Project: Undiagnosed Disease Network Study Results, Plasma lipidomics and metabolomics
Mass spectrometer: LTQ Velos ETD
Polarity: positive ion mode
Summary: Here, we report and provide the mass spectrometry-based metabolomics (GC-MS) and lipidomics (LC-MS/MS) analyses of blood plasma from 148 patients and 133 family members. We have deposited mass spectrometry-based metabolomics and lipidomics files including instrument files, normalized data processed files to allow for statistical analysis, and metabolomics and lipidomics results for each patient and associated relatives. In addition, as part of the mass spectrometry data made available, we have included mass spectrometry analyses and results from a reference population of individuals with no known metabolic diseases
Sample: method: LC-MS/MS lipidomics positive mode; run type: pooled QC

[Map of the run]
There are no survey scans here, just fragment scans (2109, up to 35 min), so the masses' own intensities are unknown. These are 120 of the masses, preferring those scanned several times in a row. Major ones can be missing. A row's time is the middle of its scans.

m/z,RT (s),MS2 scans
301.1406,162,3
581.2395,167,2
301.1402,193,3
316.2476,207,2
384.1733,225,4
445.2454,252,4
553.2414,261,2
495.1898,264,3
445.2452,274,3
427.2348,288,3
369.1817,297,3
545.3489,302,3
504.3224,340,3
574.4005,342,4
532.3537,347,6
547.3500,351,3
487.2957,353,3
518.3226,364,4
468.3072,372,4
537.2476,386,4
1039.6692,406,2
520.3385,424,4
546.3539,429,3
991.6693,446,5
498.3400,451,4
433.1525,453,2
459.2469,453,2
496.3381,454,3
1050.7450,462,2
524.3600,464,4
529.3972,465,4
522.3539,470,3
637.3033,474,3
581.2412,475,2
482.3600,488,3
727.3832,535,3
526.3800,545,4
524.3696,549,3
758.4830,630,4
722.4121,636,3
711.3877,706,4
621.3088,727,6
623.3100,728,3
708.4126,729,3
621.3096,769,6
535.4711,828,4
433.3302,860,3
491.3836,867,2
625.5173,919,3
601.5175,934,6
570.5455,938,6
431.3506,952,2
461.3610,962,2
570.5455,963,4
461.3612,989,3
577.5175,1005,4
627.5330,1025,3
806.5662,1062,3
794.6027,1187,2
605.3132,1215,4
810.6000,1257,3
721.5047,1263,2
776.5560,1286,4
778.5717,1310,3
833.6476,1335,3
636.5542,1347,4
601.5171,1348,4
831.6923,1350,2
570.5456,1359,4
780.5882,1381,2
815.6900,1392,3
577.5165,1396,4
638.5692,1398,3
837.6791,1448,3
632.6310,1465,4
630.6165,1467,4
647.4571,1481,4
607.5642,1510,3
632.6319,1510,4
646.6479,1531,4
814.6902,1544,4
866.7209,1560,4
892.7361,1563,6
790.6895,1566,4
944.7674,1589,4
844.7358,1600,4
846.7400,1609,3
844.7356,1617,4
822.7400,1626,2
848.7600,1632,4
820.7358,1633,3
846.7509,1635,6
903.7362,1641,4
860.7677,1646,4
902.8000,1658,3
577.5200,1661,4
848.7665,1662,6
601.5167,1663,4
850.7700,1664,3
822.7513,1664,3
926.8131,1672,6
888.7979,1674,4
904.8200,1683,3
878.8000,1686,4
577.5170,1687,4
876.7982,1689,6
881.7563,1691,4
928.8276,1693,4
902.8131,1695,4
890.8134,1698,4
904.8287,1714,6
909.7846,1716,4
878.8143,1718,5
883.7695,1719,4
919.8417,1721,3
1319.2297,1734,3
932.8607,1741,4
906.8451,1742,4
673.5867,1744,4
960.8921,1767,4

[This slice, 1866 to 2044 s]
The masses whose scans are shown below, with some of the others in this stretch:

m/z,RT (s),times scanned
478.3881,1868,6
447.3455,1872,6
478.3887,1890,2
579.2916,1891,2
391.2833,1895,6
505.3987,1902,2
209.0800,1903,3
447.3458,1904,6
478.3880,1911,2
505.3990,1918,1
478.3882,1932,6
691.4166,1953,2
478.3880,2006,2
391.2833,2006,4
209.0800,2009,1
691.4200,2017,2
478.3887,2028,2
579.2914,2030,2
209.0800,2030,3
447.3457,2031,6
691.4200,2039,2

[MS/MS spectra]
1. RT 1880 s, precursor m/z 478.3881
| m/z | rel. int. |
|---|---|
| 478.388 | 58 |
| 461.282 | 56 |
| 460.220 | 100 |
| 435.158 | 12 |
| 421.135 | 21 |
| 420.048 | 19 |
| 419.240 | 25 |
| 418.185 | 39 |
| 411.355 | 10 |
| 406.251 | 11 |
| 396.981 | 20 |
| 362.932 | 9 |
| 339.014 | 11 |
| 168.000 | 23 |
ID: Ion formula probably C29H52NO4+. A better scan would help confirm this. Some main peaks are unassigned, so the spectrum may be mixed.

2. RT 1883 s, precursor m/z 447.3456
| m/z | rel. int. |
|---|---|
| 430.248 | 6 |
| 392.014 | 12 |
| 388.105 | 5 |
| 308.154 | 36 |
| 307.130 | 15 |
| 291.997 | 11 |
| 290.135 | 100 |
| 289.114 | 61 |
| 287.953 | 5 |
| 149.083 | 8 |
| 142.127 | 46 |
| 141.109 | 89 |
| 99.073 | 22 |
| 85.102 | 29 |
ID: Ion formula probably C28H47O4+. Some main peaks are unassigned, so the spectrum may be mixed.

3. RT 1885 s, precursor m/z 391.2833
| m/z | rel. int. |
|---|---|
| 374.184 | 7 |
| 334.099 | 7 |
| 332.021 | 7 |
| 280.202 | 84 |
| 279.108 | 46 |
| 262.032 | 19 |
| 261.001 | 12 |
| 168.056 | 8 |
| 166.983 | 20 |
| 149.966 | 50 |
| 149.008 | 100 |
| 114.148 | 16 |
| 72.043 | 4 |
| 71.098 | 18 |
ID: Ion formula probably C24H39O4+. A better scan would help confirm this. Some main peaks are unassigned, so the spectrum may be mixed.

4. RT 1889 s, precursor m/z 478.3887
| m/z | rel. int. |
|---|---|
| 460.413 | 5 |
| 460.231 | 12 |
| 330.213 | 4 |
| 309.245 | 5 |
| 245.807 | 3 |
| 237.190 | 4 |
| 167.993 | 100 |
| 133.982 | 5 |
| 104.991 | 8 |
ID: Ion formula probably C29H52NO4+. A better scan would help confirm this.

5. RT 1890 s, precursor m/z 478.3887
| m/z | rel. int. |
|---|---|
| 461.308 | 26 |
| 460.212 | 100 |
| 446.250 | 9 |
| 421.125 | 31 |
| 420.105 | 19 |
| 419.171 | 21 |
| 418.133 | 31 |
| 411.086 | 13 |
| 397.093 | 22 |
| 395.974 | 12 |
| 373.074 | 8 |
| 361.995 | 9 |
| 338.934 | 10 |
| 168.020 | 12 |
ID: Ion formula probably C29H52NO4+. A better scan would help confirm this. Some main peaks are unassigned, so the spectrum may be mixed.

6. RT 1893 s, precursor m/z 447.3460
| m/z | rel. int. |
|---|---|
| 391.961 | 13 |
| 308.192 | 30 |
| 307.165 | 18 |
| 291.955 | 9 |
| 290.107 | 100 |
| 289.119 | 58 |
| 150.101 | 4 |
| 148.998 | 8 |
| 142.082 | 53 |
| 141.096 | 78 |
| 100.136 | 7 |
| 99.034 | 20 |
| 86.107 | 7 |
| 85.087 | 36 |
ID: Ion formula probably C28H47O4+. A better scan would help confirm this. Some main peaks are unassigned, so the spectrum may be mixed.

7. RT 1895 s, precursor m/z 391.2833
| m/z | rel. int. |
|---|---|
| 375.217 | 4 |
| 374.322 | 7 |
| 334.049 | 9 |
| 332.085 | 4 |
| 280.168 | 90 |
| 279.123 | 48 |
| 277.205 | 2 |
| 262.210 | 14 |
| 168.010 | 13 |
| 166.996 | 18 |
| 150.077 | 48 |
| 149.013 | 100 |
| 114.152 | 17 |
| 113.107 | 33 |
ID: Ion formula probably C24H39O4+. A better scan would help confirm this. Some main peaks are unassigned, so the spectrum may be mixed.

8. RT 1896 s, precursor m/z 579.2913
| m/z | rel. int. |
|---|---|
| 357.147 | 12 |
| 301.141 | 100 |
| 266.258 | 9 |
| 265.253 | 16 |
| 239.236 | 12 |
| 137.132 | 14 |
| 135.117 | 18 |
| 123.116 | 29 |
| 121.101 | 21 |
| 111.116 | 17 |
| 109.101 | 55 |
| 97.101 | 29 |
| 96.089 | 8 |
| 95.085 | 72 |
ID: Ion formula probably C32H44NaO8+. Another ion of the same compound would help confirm this.
Peak formulas, by exact mass: m/z 301.141 C16H22NaO4+ | m/z 265.253 C18H33O+ | m/z 239.236 C16H31O+ | m/z 137.132 C10H17+ | m/z 135.117 C10H15+ | m/z 123.116 C9H15+ | m/z 121.101 C9H13+ | m/z 111.116 C8H15+ | m/z 109.101 C8H13+ | m/z 97.101 C7H13+ | m/z 95.085 C7H11+

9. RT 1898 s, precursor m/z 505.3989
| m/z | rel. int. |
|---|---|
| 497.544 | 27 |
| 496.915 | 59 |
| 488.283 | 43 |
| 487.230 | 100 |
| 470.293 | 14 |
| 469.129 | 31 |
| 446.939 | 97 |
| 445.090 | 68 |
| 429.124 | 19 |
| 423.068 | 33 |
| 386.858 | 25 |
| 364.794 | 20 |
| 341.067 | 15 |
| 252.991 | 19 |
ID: Ion formula probably C30H53N2O4+. A better scan would help confirm this. Some main peaks are unassigned, so the spectrum may be mixed.

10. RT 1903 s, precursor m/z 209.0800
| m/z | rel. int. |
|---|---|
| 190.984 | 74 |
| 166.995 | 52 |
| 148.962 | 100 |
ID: Ion formula probably C11H13O4+. A better scan would help confirm this. Some main peaks are unassigned, so the spectrum may be mixed.

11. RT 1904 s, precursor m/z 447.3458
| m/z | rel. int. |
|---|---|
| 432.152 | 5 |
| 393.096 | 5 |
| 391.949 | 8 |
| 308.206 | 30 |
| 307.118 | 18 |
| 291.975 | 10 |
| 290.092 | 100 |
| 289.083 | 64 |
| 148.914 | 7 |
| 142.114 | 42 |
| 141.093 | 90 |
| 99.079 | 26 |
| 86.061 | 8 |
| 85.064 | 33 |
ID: Ion formula probably C28H47O4+. Some main peaks are unassigned, so the spectrum may be mixed.

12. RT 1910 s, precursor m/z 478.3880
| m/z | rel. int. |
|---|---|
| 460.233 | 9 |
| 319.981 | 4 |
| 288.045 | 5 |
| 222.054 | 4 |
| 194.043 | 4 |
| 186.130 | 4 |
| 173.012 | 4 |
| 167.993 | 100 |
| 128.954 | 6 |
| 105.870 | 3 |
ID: Ion formula probably C29H52NO4+. A better scan would help confirm this.

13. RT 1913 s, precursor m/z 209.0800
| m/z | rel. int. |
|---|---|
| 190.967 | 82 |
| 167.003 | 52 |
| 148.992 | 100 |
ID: Ion formula probably C11H13O4+. A better scan would help confirm this. Some main peaks are unassigned, so the spectrum may be mixed.

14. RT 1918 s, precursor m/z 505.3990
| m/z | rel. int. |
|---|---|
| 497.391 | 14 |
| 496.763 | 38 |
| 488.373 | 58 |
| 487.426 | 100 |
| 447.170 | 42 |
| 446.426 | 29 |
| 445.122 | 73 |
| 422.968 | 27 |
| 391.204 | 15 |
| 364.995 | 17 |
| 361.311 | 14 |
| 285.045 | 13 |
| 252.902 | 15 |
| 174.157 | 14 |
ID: Ion formula probably C30H53N2O4+. A better scan would help confirm this.

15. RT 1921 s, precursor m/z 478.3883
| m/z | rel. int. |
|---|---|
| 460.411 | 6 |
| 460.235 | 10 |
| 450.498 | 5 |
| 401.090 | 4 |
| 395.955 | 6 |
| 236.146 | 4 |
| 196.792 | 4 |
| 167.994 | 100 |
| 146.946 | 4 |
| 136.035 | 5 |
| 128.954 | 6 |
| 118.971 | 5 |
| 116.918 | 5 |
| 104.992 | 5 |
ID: Ion formula probably C29H52NO4+. A better scan would help confirm this. Some main peaks are unassigned, so the spectrum may be mixed.

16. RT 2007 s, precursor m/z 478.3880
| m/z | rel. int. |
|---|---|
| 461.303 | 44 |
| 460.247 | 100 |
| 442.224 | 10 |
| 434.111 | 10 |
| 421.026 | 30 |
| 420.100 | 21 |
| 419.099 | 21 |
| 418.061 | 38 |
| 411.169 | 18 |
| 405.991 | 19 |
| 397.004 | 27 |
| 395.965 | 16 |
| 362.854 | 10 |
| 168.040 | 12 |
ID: Composition C29H52NO4+; not identified further. A better scan would help confirm this. Some main peaks are unassigned, so the spectrum may be mixed.

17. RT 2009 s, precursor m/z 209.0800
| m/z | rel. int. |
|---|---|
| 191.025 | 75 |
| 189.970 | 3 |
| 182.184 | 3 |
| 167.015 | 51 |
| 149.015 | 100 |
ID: Probably not a sample metabolite as such: calcium adduct ion, CaC5H17N2O4+. A better scan would help confirm this.

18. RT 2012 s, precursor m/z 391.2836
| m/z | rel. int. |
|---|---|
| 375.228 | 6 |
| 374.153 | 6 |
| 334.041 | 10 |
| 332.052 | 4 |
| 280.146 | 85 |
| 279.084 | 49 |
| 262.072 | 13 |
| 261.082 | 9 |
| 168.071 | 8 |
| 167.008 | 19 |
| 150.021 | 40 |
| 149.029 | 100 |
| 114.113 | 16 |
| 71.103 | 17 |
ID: Composition C24H39O4+; not identified further. A better scan would help confirm this. Some main peaks are unassigned, so the spectrum may be mixed.

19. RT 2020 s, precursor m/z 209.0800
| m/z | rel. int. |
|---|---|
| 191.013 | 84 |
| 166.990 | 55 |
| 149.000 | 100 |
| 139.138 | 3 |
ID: Probably not a sample metabolite as such: calcium adduct ion, CaC5H17N2O4+. A better scan would help confirm this.

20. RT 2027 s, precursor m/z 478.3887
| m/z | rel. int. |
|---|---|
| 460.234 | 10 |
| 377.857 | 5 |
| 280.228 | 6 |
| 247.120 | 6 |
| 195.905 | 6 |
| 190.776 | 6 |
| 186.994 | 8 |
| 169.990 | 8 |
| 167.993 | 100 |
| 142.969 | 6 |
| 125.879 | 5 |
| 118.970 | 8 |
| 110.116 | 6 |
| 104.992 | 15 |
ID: Ion formula probably C29H52NO4+. A better scan would help confirm this.

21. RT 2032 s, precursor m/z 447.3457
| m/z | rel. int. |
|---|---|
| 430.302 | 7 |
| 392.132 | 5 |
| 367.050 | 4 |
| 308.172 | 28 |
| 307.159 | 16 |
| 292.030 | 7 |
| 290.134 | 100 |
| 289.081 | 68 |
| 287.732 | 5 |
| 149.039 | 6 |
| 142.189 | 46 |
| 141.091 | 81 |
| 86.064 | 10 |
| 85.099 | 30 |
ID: Ion formula probably C28H47O4+. Some main peaks are unassigned, so the spectrum may be mixed.

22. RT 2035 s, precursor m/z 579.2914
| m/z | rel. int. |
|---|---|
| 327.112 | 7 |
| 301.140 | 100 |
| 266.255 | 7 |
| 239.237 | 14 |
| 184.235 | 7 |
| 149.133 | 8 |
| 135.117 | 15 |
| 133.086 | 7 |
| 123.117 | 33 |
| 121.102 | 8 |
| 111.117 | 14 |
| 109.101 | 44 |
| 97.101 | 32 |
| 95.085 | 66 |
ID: Ion formula probably C32H44NaO8+. A better scan would help confirm this.
Peak formulas, by exact mass: m/z 301.140 C16H22NaO4+ | m/z 239.237 C16H31O+ | m/z 149.133 C11H17+ | m/z 135.117 C10H15+ | m/z 123.117 C9H15+ | m/z 121.102 C9H13+ | m/z 111.117 C8H15+ | m/z 109.101 C8H13+ | m/z 97.101 C7H13+ | m/z 95.085 C7H11+

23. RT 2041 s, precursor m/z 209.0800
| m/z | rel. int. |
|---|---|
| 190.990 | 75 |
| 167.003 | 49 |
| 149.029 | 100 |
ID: Ion formula probably C11H13O4+. Some main peaks are unassigned, so the spectrum may be mixed.

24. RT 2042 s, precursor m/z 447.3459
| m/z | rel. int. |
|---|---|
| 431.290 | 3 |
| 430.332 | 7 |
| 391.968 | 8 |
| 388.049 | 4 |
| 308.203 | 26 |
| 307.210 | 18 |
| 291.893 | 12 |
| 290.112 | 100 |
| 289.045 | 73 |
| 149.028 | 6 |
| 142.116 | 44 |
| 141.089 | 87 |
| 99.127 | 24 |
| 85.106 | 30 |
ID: Ion formula probably C28H47O4+. A better scan would help confirm this. Some main peaks are unassigned, so the spectrum may be mixed.

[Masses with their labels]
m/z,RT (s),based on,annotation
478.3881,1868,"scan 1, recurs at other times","tentatively C29H52NO4+ (the spectrum may be mixed) (perhaps background, or a peak's tail)"
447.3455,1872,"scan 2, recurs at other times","tentatively C28H47O4+ (the spectrum may be mixed) (perhaps background, or a peak's tail)"
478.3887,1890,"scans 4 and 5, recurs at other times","tentatively C29H52NO4+ (perhaps background, or a peak's tail)"
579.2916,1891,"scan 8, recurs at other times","tentatively C32H44NaO8+ (perhaps background, or a peak's tail)"
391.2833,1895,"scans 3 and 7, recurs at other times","tentatively C24H39O4+ (the spectrum may be mixed) (perhaps background, or a peak's tail)"
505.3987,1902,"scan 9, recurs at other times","tentatively C30H53N2O4+ (the spectrum may be mixed) (perhaps background, or a peak's tail)"
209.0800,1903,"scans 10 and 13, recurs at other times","tentatively C11H13O4+ (the spectrum may be mixed) (perhaps background, or a peak's tail)"
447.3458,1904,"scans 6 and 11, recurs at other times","tentatively C28H47O4+ (the spectrum may be mixed) (perhaps background, or a peak's tail)"
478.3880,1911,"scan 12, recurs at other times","tentatively C29H52NO4+ (perhaps background, or a peak's tail)"
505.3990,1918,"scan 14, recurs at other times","tentatively C30H53N2O4+ (perhaps background, or a peak's tail)"
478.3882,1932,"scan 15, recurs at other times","tentatively C29H52NO4+ (the spectrum may be mixed) (perhaps background, or a peak's tail)"
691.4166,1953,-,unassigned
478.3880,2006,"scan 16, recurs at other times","probably C29H52NO4+ (the spectrum may be mixed) (perhaps background, or a peak's tail)"
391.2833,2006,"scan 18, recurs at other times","probably C24H39O4+ (the spectrum may be mixed) (perhaps background, or a peak's tail)"
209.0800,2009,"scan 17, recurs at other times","probably a calcium adduct ion (perhaps background, or a peak's tail)"
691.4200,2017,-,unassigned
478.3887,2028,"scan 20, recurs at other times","tentatively C29H52NO4+ (perhaps background, or a peak's tail)"
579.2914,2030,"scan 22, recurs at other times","tentatively C32H44NaO8+ (perhaps background, or a peak's tail)"
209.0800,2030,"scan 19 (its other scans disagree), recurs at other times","probably a calcium adduct ion (perhaps background, or a peak's tail)"
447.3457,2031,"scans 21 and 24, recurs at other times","tentatively C28H47O4+ (the spectrum may be mixed) (perhaps background, or a peak's tail)"
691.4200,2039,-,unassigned